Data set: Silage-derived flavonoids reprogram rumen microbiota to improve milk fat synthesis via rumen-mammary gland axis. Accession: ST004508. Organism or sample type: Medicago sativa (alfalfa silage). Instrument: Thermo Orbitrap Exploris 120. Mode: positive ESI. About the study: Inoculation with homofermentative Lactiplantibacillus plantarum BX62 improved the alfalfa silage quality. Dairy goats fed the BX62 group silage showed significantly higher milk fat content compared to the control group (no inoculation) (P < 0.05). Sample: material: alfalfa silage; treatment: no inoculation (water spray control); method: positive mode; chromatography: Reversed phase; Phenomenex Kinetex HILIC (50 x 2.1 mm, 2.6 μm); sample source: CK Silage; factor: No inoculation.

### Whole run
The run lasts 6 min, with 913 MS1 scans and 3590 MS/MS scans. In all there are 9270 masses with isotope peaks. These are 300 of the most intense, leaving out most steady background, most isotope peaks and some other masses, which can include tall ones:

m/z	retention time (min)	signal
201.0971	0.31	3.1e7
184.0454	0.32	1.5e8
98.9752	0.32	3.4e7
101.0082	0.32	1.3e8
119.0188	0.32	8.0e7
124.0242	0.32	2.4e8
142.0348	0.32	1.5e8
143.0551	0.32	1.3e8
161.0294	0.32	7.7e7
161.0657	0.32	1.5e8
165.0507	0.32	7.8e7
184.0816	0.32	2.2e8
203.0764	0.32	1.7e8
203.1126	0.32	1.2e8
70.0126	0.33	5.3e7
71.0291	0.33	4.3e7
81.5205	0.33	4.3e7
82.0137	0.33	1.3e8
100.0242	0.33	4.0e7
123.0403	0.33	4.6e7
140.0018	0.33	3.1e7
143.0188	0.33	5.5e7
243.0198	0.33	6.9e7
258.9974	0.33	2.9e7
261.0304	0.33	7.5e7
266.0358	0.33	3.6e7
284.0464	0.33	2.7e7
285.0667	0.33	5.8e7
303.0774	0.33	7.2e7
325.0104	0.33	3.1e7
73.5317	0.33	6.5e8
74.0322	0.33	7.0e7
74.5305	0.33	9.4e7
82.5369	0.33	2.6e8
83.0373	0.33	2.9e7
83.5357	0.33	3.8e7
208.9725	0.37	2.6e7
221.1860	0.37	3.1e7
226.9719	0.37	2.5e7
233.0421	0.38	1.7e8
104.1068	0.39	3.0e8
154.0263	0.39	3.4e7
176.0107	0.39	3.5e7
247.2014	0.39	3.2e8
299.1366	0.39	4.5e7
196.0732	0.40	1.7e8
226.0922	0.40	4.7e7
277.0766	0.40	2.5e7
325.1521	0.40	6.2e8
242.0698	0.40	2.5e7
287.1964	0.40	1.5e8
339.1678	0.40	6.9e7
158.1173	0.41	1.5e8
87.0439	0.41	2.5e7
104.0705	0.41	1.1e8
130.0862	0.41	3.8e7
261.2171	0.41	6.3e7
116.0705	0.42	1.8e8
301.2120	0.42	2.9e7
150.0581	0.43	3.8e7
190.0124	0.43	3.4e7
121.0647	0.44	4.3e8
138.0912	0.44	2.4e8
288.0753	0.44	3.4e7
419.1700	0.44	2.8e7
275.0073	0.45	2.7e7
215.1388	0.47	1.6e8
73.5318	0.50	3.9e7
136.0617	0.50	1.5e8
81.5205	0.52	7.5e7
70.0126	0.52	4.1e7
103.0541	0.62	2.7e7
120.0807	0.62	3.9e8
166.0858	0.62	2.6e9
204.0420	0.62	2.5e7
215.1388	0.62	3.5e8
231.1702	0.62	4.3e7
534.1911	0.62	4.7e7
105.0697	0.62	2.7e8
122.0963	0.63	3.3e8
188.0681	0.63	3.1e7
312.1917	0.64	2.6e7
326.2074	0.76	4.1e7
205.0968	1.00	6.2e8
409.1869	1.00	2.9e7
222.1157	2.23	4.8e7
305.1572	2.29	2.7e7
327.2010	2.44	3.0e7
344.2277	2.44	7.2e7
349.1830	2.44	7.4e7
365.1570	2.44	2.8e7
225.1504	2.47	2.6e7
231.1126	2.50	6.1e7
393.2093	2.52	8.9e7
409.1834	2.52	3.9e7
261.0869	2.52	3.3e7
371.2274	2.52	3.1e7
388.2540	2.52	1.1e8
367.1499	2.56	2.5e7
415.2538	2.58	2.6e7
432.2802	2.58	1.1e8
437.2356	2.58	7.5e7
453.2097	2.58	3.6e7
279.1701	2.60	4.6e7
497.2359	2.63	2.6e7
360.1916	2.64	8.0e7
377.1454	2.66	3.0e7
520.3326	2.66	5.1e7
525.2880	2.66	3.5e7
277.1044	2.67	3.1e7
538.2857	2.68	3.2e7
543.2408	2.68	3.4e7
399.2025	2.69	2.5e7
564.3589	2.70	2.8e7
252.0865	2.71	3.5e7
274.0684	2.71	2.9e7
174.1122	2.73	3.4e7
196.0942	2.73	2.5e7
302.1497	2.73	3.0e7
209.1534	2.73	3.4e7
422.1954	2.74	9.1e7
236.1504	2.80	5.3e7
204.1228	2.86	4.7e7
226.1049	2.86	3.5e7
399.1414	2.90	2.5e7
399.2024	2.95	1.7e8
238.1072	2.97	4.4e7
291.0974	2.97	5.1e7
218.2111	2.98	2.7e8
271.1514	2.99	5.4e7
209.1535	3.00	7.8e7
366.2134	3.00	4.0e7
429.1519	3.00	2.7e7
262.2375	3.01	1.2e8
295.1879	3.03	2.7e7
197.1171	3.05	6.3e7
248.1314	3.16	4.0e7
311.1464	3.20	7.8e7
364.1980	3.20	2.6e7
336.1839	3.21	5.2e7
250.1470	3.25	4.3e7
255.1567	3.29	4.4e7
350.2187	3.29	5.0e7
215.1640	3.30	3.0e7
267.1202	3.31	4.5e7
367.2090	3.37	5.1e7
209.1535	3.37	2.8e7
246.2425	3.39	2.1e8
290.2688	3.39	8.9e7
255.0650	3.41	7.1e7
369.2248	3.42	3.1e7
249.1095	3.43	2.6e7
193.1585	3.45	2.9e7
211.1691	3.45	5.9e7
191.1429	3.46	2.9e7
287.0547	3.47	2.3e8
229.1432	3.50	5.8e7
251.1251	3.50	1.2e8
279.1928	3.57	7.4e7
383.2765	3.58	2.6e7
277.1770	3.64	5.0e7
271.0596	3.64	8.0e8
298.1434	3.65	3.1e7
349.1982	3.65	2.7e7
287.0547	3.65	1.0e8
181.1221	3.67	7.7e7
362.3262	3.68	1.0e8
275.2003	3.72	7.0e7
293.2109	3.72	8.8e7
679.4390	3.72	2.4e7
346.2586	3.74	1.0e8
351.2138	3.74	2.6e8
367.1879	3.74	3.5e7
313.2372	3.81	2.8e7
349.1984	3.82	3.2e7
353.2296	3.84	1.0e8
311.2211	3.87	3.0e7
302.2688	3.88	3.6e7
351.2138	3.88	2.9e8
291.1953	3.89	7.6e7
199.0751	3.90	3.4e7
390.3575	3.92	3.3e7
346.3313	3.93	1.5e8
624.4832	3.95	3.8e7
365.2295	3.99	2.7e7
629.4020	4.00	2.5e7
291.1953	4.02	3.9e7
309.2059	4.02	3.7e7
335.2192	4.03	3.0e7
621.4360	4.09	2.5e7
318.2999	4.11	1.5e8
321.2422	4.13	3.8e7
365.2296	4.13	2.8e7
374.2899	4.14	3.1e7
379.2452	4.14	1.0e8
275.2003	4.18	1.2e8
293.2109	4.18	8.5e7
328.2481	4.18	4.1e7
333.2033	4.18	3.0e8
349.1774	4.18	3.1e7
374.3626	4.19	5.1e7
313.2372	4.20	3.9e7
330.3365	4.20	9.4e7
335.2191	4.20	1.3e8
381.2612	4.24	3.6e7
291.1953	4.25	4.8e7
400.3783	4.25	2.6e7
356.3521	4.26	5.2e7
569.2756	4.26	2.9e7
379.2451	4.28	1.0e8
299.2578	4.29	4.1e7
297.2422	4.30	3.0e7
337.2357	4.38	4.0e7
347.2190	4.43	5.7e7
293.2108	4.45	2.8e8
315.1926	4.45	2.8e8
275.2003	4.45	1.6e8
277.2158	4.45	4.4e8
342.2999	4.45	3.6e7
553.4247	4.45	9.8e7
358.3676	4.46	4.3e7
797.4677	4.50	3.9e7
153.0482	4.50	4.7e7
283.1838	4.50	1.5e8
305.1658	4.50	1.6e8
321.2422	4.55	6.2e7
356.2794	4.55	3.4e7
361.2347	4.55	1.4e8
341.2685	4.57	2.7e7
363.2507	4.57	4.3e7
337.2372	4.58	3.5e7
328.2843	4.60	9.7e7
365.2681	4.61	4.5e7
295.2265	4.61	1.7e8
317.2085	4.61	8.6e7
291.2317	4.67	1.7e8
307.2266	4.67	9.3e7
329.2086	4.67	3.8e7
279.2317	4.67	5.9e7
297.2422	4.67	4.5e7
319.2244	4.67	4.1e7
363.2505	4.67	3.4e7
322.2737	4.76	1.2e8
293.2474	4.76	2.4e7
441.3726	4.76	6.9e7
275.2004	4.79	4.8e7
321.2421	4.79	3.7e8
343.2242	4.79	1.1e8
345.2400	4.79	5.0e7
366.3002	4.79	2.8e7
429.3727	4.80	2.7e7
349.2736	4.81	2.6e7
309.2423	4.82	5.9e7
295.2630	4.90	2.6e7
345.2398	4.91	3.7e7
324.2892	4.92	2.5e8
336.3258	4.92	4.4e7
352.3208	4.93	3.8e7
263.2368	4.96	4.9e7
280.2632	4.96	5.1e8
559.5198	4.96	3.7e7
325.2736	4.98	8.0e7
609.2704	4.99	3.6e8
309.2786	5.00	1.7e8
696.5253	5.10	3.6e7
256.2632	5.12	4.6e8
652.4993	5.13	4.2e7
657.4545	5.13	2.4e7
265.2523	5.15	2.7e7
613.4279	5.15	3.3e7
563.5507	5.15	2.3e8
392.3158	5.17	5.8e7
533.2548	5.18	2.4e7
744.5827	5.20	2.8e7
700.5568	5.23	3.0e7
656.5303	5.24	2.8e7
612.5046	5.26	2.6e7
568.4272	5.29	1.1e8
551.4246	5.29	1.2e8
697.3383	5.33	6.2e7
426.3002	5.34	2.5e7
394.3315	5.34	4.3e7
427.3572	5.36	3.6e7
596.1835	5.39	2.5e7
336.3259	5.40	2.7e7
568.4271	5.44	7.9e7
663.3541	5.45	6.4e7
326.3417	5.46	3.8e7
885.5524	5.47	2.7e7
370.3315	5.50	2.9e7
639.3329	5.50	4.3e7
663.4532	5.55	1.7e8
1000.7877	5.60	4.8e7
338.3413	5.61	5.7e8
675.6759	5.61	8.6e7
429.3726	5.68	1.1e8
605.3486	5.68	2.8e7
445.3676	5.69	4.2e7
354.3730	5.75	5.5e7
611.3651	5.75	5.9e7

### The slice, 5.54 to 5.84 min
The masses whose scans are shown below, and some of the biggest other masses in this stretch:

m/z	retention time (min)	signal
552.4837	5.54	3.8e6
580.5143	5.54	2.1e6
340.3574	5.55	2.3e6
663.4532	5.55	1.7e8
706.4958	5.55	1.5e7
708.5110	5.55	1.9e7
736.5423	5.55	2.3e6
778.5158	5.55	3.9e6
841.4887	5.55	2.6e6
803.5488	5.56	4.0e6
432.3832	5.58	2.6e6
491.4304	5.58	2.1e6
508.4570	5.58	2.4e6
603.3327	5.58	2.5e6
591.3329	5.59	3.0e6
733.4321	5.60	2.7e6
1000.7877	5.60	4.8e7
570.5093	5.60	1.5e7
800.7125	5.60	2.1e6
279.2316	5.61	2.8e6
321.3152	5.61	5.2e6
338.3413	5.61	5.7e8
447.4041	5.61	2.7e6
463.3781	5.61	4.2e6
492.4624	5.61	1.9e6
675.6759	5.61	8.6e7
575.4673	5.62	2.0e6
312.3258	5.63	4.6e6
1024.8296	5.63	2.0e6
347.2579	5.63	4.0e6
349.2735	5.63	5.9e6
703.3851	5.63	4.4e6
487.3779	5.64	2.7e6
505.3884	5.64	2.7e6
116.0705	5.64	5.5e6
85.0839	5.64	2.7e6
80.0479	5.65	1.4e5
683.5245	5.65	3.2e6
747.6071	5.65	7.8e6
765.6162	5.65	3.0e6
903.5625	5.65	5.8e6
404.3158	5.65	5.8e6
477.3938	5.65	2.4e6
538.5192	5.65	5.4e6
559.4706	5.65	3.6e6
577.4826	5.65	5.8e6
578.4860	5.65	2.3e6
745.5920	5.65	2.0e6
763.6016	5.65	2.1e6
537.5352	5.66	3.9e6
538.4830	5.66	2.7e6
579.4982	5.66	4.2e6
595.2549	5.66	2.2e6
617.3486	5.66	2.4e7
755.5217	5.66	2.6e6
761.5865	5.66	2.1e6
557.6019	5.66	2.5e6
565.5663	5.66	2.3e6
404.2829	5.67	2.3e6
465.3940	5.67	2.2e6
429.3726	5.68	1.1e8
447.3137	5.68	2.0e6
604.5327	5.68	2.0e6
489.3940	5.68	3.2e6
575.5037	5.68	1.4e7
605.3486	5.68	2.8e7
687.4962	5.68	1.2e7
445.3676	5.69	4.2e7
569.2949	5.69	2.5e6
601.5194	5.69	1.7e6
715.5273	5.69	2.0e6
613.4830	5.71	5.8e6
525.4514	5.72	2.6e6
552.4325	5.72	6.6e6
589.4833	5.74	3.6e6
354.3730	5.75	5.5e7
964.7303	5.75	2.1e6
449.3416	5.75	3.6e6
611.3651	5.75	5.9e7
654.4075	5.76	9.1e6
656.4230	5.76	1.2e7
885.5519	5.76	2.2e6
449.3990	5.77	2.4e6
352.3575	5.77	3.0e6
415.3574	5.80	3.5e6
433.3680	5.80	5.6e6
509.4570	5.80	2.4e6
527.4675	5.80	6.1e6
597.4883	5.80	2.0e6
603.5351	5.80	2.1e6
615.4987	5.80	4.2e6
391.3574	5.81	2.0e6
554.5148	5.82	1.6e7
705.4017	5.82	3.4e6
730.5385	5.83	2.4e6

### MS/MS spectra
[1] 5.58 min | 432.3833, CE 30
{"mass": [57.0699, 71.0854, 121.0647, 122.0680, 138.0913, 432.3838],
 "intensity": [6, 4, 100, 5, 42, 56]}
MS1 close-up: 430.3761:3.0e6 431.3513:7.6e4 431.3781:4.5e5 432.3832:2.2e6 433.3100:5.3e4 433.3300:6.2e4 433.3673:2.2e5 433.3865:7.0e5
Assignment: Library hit: c1cc(O)ccc1CCNC(=O)CCCCCCCCCCCCCCCCCCC; C28H49NO2; [M+H]+. Chain isomers are possible.
Peak formulas, by exact mass: 432.3838 = precursor | 138.0913 = C8H12NO+ | 121.0647 = C8H9O+ | 71.0854 = C5H11+ | 57.0699 = C4H9+

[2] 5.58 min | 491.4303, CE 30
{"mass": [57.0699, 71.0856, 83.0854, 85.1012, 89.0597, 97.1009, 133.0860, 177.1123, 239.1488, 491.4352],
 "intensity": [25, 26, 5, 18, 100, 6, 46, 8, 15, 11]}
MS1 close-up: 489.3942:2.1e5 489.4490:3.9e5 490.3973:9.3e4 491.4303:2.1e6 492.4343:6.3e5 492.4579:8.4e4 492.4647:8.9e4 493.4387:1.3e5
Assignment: C28H59O6+; most likely C28H58O6 as [M+H]+. No structure assigned. Class: Organooxygen compounds.
Peak formulas, by exact mass: 491.4352 = precursor | 239.1488 = C10H23O6+ | 97.1009 = C7H13+ | 85.1012 = C6H13+ | 83.0854 = C6H11+ | 71.0856 = C5H11+ | 57.0699 = C4H9+

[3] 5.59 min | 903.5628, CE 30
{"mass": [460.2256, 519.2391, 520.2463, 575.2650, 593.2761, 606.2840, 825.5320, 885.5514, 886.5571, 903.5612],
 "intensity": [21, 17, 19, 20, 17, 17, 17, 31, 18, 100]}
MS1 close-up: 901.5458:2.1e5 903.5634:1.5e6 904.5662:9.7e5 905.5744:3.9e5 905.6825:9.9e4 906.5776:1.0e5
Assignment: Best ion formula, uncertain: C55H75N4O7+.
Possible structures for C55H74N4O7 [M+H]+ (probability): C=Cc1c(C)c2cc3nc(c4c5nc(cc6[nH]c(cc1[nH]2)c(C)c6CC)C(C)=C5C(=O)OC4(O)C(=O)OC)C(CCC(=O)OCC=C(C)CCCC(C)CCCC(C)CCCC(C)C)C3C 0.19 | C=Cc1c(C)c2cc3nc(c4c5nc(cc6[nH]c(cc1[nH]2)c(C)c6CC)C(C)=C5C1(O)OOC41C(=O)OC)C(CCC(=O)OCC=C(C)CCCC(C)CCCC(C)CCCC(C)C)C3C 0.08 | not listed 0.73
Peak formulas, by exact mass: 903.5612 = precursor | 885.5514 = C55H73N4O6+ (loss of H2O) | 825.5320 = C53H69N4O4+ (loss of C2H6O3) | 606.2840 = C38H40NO6+ | 593.2761 = C35H37N4O5+ | 575.2650 = C35H35N4O4+

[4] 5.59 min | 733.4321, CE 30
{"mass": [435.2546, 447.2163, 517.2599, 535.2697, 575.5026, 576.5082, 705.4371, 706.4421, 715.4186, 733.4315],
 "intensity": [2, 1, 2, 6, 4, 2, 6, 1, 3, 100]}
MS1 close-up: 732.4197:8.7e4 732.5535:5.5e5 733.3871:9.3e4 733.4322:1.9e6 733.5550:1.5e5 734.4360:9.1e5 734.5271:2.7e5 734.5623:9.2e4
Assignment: Neutral losses: CO to 705.4371. No formula scored well. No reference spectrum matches.

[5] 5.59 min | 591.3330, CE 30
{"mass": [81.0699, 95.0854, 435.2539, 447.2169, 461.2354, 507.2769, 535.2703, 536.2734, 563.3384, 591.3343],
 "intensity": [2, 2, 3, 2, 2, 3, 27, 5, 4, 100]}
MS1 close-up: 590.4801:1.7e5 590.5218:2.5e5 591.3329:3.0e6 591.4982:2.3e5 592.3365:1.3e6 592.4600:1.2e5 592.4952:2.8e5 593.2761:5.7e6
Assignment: Neutral losses: CO to 563.3384, C4H8 to 535.2703. By mass alone: 95.0854 C7H11+, 81.0699 C6H9+. Tentative formulas, best first: C37H43N4O3+, score 0.11. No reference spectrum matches.

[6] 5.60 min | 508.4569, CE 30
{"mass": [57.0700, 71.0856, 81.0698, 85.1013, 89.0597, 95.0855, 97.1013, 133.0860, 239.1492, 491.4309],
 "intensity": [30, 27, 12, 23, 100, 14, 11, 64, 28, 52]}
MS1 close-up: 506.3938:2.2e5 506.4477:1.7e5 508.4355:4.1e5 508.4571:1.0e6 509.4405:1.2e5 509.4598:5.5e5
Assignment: Comes out with scan 2, and the two masses fit one molecule, C28H58O6, as [M+H]+ there and [M+NH4]+ here. Tentatively 2-[2-[2-[2-(2-octadecoxyethoxy)ethoxy]ethoxy]ethoxy]ethanol, CCCCCCCCCCCCCCCCCCOCCOCCOCCOCCOCCO or a related isomer (C28H58O6, [M+NH4]+). Class: Organooxygen compounds.
Peak formulas, by exact mass: 491.4309 = C28H59O6+ (loss of NH3) | 239.1492 = C10H23O6+ | 97.1013 = C7H13+ | 95.0855 = C7H11+ | 85.1013 = C6H13+ | 81.0698 = C6H9+ | 71.0856 = C5H11+ | 57.0700 = C4H9+

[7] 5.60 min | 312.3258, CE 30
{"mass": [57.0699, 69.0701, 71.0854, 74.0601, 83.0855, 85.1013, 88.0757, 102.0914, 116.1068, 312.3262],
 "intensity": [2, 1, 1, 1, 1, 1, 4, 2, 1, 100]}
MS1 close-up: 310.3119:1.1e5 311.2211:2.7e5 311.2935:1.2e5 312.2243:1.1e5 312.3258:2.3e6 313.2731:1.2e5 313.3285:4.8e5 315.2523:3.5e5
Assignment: Composition C20H42NO+; not identified further. Class: Fatty Acyls. May be an in-source fragment.
Peak formulas, by exact mass: 312.3262 = precursor | 116.1068 = C6H14NO+ (loss of C14H28) | 102.0914 = C5H12NO+ | 88.0757 = C4H10NO+ | 85.1013 = C6H13+ | 83.0855 = C6H11+ | 74.0601 = C3H8NO+ | 71.0854 = C5H11+ | 69.0701 = C5H9+ | 57.0699 = C4H9+

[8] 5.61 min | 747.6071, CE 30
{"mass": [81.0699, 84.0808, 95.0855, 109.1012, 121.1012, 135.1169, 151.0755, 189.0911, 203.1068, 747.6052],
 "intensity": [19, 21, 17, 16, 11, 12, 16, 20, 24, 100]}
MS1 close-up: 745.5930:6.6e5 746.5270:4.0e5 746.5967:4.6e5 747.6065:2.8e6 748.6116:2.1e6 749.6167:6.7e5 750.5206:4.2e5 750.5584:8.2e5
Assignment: By mass alone: 151.0755 C9H11O2+, 135.1169 C10H15+, 121.1012 C9H13+, 109.1012 C8H13+, 95.0855 C7H11+, 84.0808 C5H10N+, 81.0699 C6H9+. Often a marker: 84.0808 (lysine or pipecolate immonium); isomers are possible. No formula scored well. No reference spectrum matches.

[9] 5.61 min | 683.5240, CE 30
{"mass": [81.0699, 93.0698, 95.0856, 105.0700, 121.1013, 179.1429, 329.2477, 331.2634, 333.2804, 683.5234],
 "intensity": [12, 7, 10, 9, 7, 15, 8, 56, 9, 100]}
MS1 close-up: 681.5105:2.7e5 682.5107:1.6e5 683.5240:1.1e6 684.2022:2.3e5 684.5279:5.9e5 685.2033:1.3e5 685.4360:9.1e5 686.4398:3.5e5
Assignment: By mass alone: 121.1013 C9H13+, 105.0700 C8H9+, 95.0856 C7H11+, 93.0698 C7H9+, 81.0699 C6H9+. No formula scored well. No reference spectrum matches. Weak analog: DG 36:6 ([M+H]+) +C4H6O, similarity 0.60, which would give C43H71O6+.

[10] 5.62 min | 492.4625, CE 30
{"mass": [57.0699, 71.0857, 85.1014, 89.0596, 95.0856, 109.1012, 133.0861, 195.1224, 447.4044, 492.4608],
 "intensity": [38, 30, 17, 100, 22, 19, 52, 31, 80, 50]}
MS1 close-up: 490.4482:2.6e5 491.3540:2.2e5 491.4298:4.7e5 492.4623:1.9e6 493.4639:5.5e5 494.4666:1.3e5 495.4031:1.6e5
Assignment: C28H62NO5+; most likely C28H58O5 as [M+NH4]+. No structure assigned.
Possible structures for C28H58O5 [M+NH4]+ (probability): 2-[2-[2-(2-icosoxyethoxy)ethoxy]ethoxy]ethanol, CCCCCCCCCCCCCCCCCCCCOCCOCCOCCOCCO 0.41 | not listed 0.59
Peak formulas, by exact mass: 492.4608 = precursor | 447.4044 = C26H55O5+ (loss of C2H7N) | 195.1224 = C8H19O5+ | 109.1012 = C8H13+ | 95.0856 = C7H11+ | 85.1014 = C6H13+ | 71.0857 = C5H11+ | 57.0699 = C4H9+

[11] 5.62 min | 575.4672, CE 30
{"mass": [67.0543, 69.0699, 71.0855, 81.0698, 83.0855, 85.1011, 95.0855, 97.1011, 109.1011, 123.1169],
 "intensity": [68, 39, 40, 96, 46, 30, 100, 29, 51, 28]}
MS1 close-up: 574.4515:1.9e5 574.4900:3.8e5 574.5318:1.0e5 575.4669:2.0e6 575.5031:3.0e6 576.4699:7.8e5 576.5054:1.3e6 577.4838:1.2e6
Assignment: Best ion formula, uncertain: C36H63O5+. The spectrum may be mixed.
Peak formulas, by exact mass: 123.1169 = C9H15+ | 109.1011 = C8H13+ | 97.1011 = C7H13+ | 95.0855 = C7H11+ | 85.1011 = C6H13+ | 83.0855 = C6H11+ | 81.0698 = C6H9+ | 71.0855 = C5H11+ | 69.0699 = C5H9+ | 67.0543 = C5H7+

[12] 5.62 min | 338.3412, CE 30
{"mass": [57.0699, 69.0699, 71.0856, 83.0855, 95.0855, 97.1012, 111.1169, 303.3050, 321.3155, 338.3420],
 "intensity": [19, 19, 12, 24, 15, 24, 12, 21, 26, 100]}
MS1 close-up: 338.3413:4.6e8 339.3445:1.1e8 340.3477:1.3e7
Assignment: FA 22:1 amide, C22H43NO, [M+H]+ (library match). Double-bond position and branching are not determined. (fatty acid amide).
Peak formulas, by exact mass: 338.3420 = precursor | 321.3155 = C22H41O+ (loss of NH3) | 303.3050 = C22H39+ (loss of H2O + NH3) | 111.1169 = C8H15+ | 97.1012 = C7H13+ | 95.0855 = C7H11+ | 83.0855 = C6H11+ | 71.0856 = C5H11+ | 69.0699 = C5H9+ | 57.0699 = C4H9+

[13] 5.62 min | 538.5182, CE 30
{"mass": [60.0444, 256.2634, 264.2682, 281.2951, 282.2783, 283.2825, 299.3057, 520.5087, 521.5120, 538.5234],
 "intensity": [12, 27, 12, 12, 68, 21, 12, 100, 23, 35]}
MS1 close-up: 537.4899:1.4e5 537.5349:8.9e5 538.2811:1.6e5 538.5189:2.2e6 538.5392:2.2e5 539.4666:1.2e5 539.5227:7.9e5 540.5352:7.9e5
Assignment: Lipid Cer 34:1;O2 (C34H67NO3, [M+H]+); chains and positions are not fixed.
Peak formulas, by exact mass: 538.5234 = precursor | 520.5087 = C34H66NO2+ (loss of H2O) | 282.2783 = C18H36NO+ | 264.2682 = C18H34N+ | 256.2634 = C16H34NO+ | 60.0444 = C2H6NO+

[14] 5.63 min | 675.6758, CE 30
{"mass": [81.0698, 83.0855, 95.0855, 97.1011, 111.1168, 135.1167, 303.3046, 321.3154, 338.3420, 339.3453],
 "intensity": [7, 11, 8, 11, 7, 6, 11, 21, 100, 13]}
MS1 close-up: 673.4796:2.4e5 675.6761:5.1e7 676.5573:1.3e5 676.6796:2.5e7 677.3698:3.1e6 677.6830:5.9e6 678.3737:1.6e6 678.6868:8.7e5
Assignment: Comes out with scan 12, and the two masses fit one molecule, C22H43NO, as [M+H]+ there and [2M+H]+ here. That would make the ion C44H87N2O2+.
Peak formulas, by exact mass: 338.3420 = C22H44NO+ | 321.3154 = C22H41O+ | 303.3046 = C22H39+ | 135.1167 = C10H15+ | 111.1168 = C8H15+ | 97.1011 = C7H13+ | 95.0855 = C7H11+ | 83.0855 = C6H11+ | 81.0698 = C6H9+

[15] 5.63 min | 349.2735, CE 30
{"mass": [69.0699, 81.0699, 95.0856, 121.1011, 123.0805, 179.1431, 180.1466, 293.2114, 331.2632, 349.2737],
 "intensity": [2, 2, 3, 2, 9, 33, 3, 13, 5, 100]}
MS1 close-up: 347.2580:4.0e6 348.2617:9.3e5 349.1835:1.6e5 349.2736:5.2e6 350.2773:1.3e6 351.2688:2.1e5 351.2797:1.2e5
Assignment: Composition C22H37O3+; not identified further.
Peak formulas, by exact mass: 349.2737 = precursor | 331.2632 = C22H35O2+ (loss of H2O) | 293.2114 = C18H29O3+ (loss of C4H8) | 179.1431 = C12H19O+ (loss of C10H18O2) | 123.0805 = C8H11O+ | 121.1011 = C9H13+ | 95.0856 = C7H11+ | 81.0699 = C6H9+ | 69.0699 = C5H9+

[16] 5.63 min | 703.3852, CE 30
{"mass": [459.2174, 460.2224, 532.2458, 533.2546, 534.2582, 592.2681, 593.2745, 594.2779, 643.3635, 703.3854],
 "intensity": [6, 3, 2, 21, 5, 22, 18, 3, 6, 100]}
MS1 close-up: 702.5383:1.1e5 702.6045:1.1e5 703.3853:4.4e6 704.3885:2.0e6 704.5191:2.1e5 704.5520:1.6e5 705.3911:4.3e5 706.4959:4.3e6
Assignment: Neutral losses: C2H4O2 to 643.3635. Tentative formulas, best first: C43H51N4O5+, score 0.09. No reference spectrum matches.

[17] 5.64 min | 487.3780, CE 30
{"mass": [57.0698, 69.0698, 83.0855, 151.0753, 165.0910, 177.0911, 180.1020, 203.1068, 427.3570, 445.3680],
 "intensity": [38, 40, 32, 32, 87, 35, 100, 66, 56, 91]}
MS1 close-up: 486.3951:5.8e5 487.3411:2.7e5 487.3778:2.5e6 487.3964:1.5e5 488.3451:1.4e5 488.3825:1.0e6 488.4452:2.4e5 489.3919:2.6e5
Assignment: Best ion formula, uncertain: C31H51O4+.
Peak formulas, by exact mass: 445.3680 = C29H49O3+ (loss of C2H2O) | 427.3570 = C29H47O2+ (loss of C2H4O2) | 203.1068 = C13H15O2+ | 177.0911 = C11H13O2+ | 165.0910 = C10H13O2+ | 151.0753 = C9H11O2+ | 83.0855 = C6H11+ | 69.0698 = C5H9+ | 57.0698 = C4H9+

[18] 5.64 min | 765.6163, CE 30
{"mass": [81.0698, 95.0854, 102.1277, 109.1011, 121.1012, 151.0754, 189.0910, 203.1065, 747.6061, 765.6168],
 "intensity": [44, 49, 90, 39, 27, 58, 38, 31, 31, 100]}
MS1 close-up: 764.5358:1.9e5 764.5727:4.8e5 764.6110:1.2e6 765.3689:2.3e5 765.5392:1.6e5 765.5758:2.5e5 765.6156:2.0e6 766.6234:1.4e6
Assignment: Neutral losses: H2O to 747.6061. By mass alone: 151.0754 C9H11O2+, 121.1012 C9H13+, 109.1011 C8H13+, 102.1277 C6H16N+, 95.0854 C7H11+, 81.0698 C6H9+. No formula scored well. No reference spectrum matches.

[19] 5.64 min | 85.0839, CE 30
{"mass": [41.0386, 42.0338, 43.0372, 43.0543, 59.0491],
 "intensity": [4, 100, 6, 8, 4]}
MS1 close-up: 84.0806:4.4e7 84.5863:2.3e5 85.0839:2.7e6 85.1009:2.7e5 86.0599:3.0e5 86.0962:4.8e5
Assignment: C5H10N+; most likely C5H9N as [M+H]+. No structure assigned. Class: Organonitrogen compounds. What was isolated is the M+1 isotope of that ion.

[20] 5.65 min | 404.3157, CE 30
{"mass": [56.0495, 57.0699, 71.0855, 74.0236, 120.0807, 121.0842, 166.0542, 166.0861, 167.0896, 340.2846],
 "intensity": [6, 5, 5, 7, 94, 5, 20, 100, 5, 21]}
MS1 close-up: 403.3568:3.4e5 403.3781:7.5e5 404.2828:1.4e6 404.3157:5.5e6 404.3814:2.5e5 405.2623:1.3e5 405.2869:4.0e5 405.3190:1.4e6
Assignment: [M+H]+ of C25H41NO3; probably Phe-C16:0, CCCCCCCCCCCCCCCC(=O)NC(Cc1ccccc1)C(=O)O or a near isomer. Class: Carboxylic acids and derivatives.
Peak formulas, by exact mass: 340.2846 = C20H38NO3+ (loss of C5H4) | 166.0861 = C9H12NO2+ | 120.0807 = C8H10N+ | 74.0236 = C2H4NO2+ | 71.0855 = C5H11+ | 57.0699 = C4H9+ | 56.0495 = C3H6N+

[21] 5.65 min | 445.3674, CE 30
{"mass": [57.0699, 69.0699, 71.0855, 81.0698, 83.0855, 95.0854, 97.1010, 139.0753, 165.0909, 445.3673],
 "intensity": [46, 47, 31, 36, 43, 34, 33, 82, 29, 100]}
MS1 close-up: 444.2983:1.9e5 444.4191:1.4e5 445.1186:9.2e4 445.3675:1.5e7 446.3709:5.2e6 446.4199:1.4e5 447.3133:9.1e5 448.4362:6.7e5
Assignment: Composition C29H49O3+; not identified further.
Peak formulas, by exact mass: 445.3673 = precursor | 165.0909 = C10H13O2+ | 139.0753 = C8H11O2+ | 97.1010 = C7H13+ | 95.0854 = C7H11+ | 83.0855 = C6H11+ | 81.0698 = C6H9+ | 71.0855 = C5H11+ | 69.0699 = C5H9+ | 57.0699 = C4H9+

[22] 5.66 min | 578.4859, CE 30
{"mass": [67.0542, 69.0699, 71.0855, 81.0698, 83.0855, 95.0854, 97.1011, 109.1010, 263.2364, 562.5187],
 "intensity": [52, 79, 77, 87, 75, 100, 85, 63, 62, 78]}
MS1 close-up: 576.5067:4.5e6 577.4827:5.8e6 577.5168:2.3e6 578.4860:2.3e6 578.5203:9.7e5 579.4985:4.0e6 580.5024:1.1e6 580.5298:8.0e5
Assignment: By mass alone: 109.1010 C8H13+, 97.1011 C7H13+, 95.0854 C7H11+, 83.0855 C6H11+, 81.0698 C6H9+, 71.0855 C5H11+, 69.0699 C5H9+, 67.0542 C5H7+. No formula scored well. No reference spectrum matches.

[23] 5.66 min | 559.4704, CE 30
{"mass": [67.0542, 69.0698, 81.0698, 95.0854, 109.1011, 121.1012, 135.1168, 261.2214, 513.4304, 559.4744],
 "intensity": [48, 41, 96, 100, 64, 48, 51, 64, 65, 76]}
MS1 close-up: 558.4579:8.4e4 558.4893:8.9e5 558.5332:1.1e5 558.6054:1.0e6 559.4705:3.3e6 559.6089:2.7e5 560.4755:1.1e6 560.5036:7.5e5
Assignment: Best ion formula, uncertain: C36H63O4+.
Peak formulas, by exact mass: 559.4744 = precursor | 513.4304 = C34H57O3+ (loss of C2H6O) | 261.2214 = C18H29O+ | 135.1168 = C10H15+ | 121.1012 = C9H13+ | 109.1011 = C8H13+ | 95.0854 = C7H11+ | 81.0698 = C6H9+ | 69.0698 = C5H9+ | 67.0542 = C5H7+

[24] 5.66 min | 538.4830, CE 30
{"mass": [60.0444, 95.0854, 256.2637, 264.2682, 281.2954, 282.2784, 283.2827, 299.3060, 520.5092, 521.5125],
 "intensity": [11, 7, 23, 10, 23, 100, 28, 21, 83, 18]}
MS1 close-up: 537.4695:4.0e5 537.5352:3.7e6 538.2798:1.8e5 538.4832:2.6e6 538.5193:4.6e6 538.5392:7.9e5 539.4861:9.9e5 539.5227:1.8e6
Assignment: Best ion formula, uncertain: C33H64NO4+. The spectrum may be mixed.

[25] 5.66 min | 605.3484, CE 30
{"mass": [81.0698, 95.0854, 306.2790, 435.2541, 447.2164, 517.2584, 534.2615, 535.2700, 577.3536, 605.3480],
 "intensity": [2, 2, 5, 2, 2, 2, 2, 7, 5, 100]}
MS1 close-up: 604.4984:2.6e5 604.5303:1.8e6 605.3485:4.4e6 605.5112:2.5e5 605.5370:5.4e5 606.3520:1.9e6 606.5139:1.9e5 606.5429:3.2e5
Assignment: Neutral losses: CO to 577.3536. By mass alone: 95.0854 C7H11+, 81.0698 C6H9+. No formula scored well. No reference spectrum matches.

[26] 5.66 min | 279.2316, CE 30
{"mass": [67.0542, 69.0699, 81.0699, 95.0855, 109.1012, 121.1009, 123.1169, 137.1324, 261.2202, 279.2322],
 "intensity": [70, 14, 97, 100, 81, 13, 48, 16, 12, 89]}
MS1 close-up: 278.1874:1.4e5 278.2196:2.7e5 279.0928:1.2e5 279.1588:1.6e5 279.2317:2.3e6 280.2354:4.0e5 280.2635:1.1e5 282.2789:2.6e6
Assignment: Composition C18H31O2+; not identified further. Class: Fatty Acyls. May be an in-source fragment.
Peak formulas, by exact mass: 279.2322 = precursor | 137.1324 = C10H17+ (loss of C8H14O2) | 123.1169 = C9H15+ (loss of C9H16O2) | 121.1009 = C9H13+ (loss of C9H18O2) | 109.1012 = C8H13+ (loss of C10H18O2) | 95.0855 = C7H11+ (loss of C11H20O2) | 81.0699 = C6H9+ (loss of C12H22O2) | 69.0699 = C5H9+ | 67.0542 = C5H7+

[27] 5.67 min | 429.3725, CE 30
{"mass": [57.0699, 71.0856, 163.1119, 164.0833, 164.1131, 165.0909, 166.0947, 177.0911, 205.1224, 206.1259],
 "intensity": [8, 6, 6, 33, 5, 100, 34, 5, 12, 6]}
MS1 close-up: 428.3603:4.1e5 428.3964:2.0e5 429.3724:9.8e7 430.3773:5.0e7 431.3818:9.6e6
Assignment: C29H49O2+; most likely C29H48O2 as [M+H]+. No structure assigned.
Possible structures for C29H48O2 [M+H]+ (probability): Cc1c(C)c2c(c(C)c1O)C=CC(C)(CCCC(C)CCCC(C)CCCC(C)C)O2 0.13 | C=C(C)C(CCC(C)CCCC(C)C)CCC1(C)CCc2c(C)c(O)c(C)c(C)c2O1 0.03 | not listed 0.84
Peak formulas, by exact mass: 205.1224 = C13H17O2+ | 177.0911 = C11H13O2+ | 165.0909 = C10H13O2+ | 164.0833 = C10H12O2+• | 163.1119 = C11H15O+ | 71.0856 = C5H11+ | 57.0699 = C4H9+

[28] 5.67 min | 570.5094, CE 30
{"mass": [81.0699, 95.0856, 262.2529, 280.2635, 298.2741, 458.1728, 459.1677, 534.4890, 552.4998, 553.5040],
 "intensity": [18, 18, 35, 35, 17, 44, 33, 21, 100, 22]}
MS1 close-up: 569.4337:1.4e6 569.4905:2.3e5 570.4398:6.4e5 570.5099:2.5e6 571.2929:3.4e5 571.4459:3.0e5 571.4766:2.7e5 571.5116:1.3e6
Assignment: C34H68NO5+; most likely C34H67NO5 as [M+H]+. No structure assigned. A better scan would help confirm this.
Peak formulas, by exact mass: 552.4998 = C34H66NO4+ (loss of H2O) | 534.4890 = C34H64NO3+ (loss of 2 H2O) | 298.2741 = C18H36NO2+ | 280.2635 = C18H34NO+ | 262.2529 = C18H32N+ | 95.0856 = C7H11+ | 81.0699 = C6H9+

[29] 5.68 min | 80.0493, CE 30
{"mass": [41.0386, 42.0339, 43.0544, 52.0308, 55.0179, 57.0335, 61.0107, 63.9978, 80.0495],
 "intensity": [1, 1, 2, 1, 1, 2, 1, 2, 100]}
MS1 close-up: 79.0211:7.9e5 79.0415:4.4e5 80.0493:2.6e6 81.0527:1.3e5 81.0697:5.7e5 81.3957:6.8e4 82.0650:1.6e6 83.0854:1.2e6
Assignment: Best ion formula, uncertain: C5H6N+.

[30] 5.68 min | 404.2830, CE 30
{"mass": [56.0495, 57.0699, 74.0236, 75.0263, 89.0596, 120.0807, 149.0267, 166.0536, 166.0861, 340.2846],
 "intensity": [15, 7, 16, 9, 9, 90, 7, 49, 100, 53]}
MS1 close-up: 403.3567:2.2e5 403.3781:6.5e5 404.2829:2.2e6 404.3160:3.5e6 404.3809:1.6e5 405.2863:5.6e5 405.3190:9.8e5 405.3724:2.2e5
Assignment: Tentative formulas, best first: C21H42NO4S+, score 0.94. Top candidate: [M+H]+ of C21H41NO4S. Under C21H42NO4S+: peaks explained: 340.2846 C20H38NO3+, 166.0861 C9H12NO2+, 166.0536 C5H12NO3S+, 149.0267 C5H9O3S+, 120.0807 C8H10N+, 75.0263 C3H7S+, 74.0236 C2H4NO2+, 57.0699 C4H9+, 56.0495 C3H6N+. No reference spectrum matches. The spectrum may be mixed.

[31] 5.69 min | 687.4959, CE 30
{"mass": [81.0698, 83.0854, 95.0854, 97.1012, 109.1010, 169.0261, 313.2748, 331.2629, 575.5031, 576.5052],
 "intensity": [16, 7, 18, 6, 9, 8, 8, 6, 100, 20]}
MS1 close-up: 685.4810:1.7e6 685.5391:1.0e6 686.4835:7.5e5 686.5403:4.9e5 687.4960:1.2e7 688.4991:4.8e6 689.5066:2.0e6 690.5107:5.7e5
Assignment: C38H72O8P+; most likely C38H71O8P as [M+H]+. No structure assigned. Class: Glycerophospholipids.
Peak formulas, by exact mass: 575.5031 = C37H67O4+ (loss of CH5O4P) | 331.2629 = C22H35O2+ | 169.0261 = C4H10O5P+ | 109.1010 = C8H13+ | 97.1012 = C7H13+ | 95.0854 = C7H11+ | 83.0854 = C6H11+ | 81.0698 = C6H9+

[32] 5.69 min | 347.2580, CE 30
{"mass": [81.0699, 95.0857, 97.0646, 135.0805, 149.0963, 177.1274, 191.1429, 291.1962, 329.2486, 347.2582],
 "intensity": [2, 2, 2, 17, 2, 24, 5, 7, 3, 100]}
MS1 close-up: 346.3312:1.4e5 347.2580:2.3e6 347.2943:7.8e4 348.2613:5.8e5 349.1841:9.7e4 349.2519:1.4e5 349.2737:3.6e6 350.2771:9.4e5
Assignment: C22H35O3+; most likely C22H34O3 as [M+H]+. No structure assigned.
Possible structures for C22H34O3 [M+H]+ (probability): CCCC=Cc1oc(C=CCCCCCCCCC(=O)O)c(C)c1C (in silico) 0.17 | not listed 0.83
Peak formulas, by exact mass: 347.2582 = precursor | 329.2486 = C22H33O2+ (loss of H2O) | 291.1962 = C18H27O3+ (loss of C4H8) | 191.1429 = C13H19O+ (loss of C9H16O2) | 177.1274 = C12H17O+ (loss of C10H18O2) | 149.0963 = C10H13O+ (loss of C12H22O2) | 135.0805 = C9H11O+ | 97.0646 = C6H9O+ | 95.0857 = C7H11+ | 81.0699 = C6H9+

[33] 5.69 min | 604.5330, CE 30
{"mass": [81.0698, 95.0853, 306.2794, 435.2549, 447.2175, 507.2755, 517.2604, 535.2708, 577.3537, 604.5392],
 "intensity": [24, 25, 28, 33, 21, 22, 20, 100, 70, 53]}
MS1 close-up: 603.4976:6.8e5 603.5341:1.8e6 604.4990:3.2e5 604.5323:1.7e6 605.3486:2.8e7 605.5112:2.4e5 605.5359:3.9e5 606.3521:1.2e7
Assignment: By mass alone: 95.0853 C7H11+, 81.0698 C6H9+. No formula scored well. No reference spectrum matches.

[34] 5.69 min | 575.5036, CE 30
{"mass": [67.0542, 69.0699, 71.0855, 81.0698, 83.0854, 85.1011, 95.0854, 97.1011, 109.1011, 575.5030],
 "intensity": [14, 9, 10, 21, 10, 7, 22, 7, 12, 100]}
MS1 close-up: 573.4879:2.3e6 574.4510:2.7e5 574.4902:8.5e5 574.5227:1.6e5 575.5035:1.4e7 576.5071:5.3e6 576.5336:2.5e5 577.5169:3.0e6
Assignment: Appears at about the same time as scan 31, whose fragments include this mass, so it may be a piece broken off in the ion source. From this scan alone: Composition C37H67O4+; not identified further. Class: Glycerolipids.
Peak formulas, by exact mass: 575.5030 = precursor | 109.1011 = C8H13+ | 97.1011 = C7H13+ | 95.0854 = C7H11+ | 85.1011 = C6H13+ | 83.0854 = C6H11+ | 81.0698 = C6H9+ | 71.0855 = C5H11+ | 69.0699 = C5H9+ | 67.0542 = C5H7+

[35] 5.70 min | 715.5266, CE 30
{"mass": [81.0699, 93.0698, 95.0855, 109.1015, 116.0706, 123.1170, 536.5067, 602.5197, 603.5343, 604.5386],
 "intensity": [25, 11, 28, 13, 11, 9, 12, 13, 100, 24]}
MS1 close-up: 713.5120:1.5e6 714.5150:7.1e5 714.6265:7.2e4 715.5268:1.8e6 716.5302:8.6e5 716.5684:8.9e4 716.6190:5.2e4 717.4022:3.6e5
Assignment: C40H76O8P+; most likely C40H75O8P as [M+H]+. No structure assigned.
Peak formulas, by exact mass: 603.5343 = C39H71O4+ (loss of CH5O4P) | 123.1170 = C9H15+ | 109.1015 = C8H13+ | 95.0855 = C7H11+ | 93.0698 = C7H9+ | 81.0699 = C6H9+

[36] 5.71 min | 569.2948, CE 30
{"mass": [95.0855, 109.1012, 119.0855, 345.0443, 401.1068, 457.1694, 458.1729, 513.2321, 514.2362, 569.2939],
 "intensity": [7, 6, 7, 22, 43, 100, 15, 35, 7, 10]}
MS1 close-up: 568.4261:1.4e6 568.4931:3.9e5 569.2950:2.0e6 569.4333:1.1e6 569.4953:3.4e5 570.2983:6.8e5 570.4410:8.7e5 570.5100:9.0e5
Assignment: Neutral losses: C4H8 to 513.2321. Tentative formulas, best first: C29H45O11+, score 0.51. Top candidate: [M+H]+ of C29H44O11. Under C29H45O11+: fragments: 513.2321 C25H37O11+, 457.1694 C21H29O11+, 401.1068 C17H21O11+, 345.0443 C13H13O11+, 119.0855 C9H11+, 109.1012 C8H13+, 95.0855 C7H11+. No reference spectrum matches.

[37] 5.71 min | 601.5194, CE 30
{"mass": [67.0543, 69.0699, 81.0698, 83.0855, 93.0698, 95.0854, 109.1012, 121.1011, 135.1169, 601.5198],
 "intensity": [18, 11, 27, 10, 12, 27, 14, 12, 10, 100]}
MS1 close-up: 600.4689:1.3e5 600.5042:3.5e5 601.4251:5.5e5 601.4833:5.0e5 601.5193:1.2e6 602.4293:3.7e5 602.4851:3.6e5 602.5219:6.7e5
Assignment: C39H69O4+; most likely C39H70O5 as [M+H-H2O]+. No structure assigned.
Peak formulas, by exact mass: 601.5198 = precursor | 135.1169 = C10H15+ | 121.1011 = C9H13+ | 109.1012 = C8H13+ | 95.0854 = C7H11+ | 93.0698 = C7H9+ | 83.0855 = C6H11+ | 81.0698 = C6H9+ | 69.0699 = C5H9+ | 67.0543 = C5H7+

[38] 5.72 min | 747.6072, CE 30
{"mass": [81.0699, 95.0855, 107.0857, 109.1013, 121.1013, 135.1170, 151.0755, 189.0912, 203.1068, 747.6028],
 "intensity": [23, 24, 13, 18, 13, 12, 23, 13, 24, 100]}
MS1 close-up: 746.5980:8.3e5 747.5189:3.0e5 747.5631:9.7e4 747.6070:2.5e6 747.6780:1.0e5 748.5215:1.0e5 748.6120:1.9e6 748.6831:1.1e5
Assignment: Tentative formulas, best first: C53H79O2+, score 0.82. Top candidate: [M+H]+ of C53H78O2. Under C53H79O2+: fragments: 203.1068 C13H15O2+, 189.0912 C12H13O2+, 151.0755 C9H11O2+, 135.1170 C10H15+, 121.1013 C9H13+, 109.1013 C8H13+, 107.0857 C8H11+, 95.0855 C7H11+, 81.0699 C6H9+. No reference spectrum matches.

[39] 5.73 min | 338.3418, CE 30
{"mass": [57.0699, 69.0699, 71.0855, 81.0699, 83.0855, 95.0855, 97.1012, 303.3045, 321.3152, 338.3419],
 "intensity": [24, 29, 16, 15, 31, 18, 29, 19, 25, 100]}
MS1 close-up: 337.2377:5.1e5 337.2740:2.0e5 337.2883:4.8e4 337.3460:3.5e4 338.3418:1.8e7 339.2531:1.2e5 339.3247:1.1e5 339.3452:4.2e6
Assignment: C22H44NO+; most likely C22H43NO as [M+H]+. No structure assigned. Class: Fatty Acyls.
Peak formulas, by exact mass: 338.3419 = precursor | 321.3152 = C22H41O+ (loss of NH3) | 303.3045 = C22H39+ (loss of H2O + NH3) | 97.1012 = C7H13+ | 95.0855 = C7H11+ | 83.0855 = C6H11+ | 81.0699 = C6H9+ | 71.0855 = C5H11+ | 69.0699 = C5H9+ | 57.0699 = C4H9+

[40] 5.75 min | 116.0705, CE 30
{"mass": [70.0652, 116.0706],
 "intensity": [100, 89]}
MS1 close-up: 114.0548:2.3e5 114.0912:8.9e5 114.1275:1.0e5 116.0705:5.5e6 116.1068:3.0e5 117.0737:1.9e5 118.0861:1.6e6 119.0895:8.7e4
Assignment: C5H10NO2+; most likely C5H9NO2 as [M+H]+. No structure assigned. Class: Carboxylic acids and derivatives.
Possible structures for C5H9NO2 [M+H]+ (probability): Proline, O=C(O)C1CCCN1 0.34 | not listed 0.66
Peak formulas, by exact mass: 116.0706 = precursor | 70.0652 = C4H8N+ (loss of CH2O2)

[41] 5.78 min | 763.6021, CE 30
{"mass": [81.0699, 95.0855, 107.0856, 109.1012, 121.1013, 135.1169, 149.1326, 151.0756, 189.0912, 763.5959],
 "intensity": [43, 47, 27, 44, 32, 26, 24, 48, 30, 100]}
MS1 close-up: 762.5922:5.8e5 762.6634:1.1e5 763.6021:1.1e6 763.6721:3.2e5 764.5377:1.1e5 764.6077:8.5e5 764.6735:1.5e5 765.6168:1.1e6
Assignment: By mass alone: 151.0756 C9H11O2+, 149.1326 C11H17+, 135.1169 C10H15+, 121.1013 C9H13+, 109.1012 C8H13+, 107.0856 C8H11+, 95.0855 C7H11+, 81.0699 C6H9+. No formula scored well. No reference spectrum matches.

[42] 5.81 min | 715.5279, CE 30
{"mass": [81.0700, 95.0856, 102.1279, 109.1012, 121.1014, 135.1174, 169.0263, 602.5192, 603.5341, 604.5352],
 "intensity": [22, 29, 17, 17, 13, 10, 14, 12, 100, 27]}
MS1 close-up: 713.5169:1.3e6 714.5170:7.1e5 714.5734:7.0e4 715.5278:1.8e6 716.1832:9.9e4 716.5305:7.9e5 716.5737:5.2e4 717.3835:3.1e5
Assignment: C40H76O8P+; most likely C40H75O8P as [M+H]+. No structure assigned. Class: Glycerophospholipids.
Peak formulas, by exact mass: 603.5341 = C39H71O4+ (loss of CH5O4P) | 169.0263 = C4H10O5P+ | 135.1174 = C10H15+ | 121.1014 = C9H13+ | 109.1012 = C8H13+ | 95.0856 = C7H11+ | 81.0700 = C6H9+

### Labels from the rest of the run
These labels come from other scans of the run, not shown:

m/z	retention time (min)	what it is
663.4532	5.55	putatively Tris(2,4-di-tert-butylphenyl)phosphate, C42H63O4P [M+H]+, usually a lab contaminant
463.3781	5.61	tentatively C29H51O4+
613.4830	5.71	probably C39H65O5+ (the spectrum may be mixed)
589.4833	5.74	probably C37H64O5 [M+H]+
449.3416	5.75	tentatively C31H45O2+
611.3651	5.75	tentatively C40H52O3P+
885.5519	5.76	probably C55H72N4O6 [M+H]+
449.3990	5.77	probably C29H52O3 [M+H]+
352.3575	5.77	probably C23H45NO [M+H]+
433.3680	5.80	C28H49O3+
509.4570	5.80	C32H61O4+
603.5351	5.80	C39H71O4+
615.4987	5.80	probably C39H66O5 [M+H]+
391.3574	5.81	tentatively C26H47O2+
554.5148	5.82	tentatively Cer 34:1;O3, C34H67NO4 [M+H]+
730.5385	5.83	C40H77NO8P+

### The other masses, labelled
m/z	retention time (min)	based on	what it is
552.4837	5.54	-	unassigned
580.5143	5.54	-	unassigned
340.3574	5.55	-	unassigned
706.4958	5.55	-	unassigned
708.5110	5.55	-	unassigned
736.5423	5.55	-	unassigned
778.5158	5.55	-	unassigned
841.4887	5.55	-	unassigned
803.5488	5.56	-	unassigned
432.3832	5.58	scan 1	putatively CCCCCCCCCCCCCCCCCCCC(=O)NCCc1ccc(O)cc1 or an isomer, C28H49NO2 [M+H]+
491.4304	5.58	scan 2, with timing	probably [M+H]+ of the molecule that gives 508.4570 (C28H58O6), usually a lab contaminant
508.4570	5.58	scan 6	tentatively 2-[2-[2-[2-(2-octadecoxyethoxy)ethoxy]ethoxy]ethoxy]ethanol or an isomer, C28H58O6 [M+NH4]+, usually a lab contaminant
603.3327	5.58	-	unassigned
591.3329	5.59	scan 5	unassigned
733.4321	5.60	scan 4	unassigned
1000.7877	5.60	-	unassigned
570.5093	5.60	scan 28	probably C34H67NO5 [M+H]+
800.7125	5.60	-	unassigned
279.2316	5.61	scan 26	C18H31O2+
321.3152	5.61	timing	probably [M+H-NH3]+ of the molecule that gives 338.3413 (putatively FA 22:1 amide), usually a lab contaminant
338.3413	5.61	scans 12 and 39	putatively FA 22:1 amide, C22H43NO [M+H]+, usually a lab contaminant
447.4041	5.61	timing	probably an in-source fragment of the molecule that gives 492.4624 (C28H58O5)
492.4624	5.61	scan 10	probably C28H58O5 [M+NH4]+
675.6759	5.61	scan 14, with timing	probably [2M+H]+ of the molecule that gives 338.3413 (putatively FA 22:1 amide), usually a lab contaminant
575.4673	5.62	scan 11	tentatively C36H63O5+ (the spectrum may be mixed)
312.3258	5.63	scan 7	C20H42NO+
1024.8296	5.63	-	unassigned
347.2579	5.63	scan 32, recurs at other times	probably C22H34O3 [M+H]+ (perhaps background, or a peak's tail)
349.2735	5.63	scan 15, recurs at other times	C22H37O3+ (perhaps background, or a peak's tail)
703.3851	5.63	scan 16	unassigned
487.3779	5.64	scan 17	tentatively C31H51O4+
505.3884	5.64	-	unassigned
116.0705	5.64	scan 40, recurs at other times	probably C5H9NO2 [M+H]+ (perhaps background, or a peak's tail)
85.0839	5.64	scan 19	perhaps an isotope peak of C5H10N+
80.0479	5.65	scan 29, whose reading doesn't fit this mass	unassigned
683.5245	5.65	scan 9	unassigned
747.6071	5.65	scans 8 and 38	unassigned
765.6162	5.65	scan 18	unassigned
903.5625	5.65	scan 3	tentatively C55H75N4O7+
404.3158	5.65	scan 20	likely Phe-C16:0 or an isomer, C25H41NO3 [M+H]+
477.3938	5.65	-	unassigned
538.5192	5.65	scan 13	Cer 34:1;O2, C34H67NO3 [M+H]+
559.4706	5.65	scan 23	tentatively C36H63O4+
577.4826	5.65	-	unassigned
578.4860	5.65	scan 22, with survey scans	probably an isotope peak of 577.4826
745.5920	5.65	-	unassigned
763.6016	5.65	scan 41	unassigned
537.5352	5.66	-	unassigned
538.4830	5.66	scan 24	tentatively C33H64NO4+ (the spectrum may be mixed)
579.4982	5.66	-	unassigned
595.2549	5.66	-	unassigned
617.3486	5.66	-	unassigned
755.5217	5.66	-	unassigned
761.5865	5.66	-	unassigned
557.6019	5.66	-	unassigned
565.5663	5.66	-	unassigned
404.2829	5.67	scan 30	unassigned
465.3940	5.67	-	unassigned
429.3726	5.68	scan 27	probably C29H48O2 [M+H]+
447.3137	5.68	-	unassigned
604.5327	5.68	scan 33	unassigned
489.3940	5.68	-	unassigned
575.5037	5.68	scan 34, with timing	C37H67O4+, probably an in-source fragment of the molecule that gives 687.4962 (C38H71O8P)
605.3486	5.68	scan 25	unassigned
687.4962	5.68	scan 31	probably C38H71O8P [M+H]+
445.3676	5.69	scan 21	C29H49O3+
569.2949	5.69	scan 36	unassigned
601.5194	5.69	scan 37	probably C39H70O5 [M+H-H2O]+
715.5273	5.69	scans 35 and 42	probably C40H75O8P [M+H]+
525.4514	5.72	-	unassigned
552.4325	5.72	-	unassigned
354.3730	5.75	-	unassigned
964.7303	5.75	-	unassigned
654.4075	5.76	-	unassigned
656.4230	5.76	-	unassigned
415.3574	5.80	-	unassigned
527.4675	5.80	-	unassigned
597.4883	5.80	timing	probably [M+H-H2O]+ of the molecule that gives 615.4987 (C39H66O5)
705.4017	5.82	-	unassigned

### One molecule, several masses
- At 5.58 min, 2 masses probably come from one molecule, tentatively 2-[2-[2-[2-(2-octadecoxyethoxy)ethoxy]ethoxy]ethoxy]ethanol or an isomer (C28H58O6), usually a lab contaminant: 508.4570 [M+NH4]+ and 491.4304 [M+H]+.
- At 5.61 min, 3 masses probably come from one molecule, putatively FA 22:1 amide (C22H43NO), usually a lab contaminant: 338.3413 [M+H]+, 675.6759 [2M+H]+ and 321.3152 [M+H-NH3]+.
- At 5.61 min, 2 masses probably come from one molecule, C28H58O5: 492.4624 [M+NH4]+ and 447.4041 fragment.
- At 5.68 min, 2 masses probably come from one molecule, C38H71O8P: 687.4962 [M+H]+ and 575.5037 fragment.
- At 5.80 min, 2 masses probably come from one molecule, C39H66O5: 615.4987 [M+H]+ and 597.4883 [M+H-H2O]+.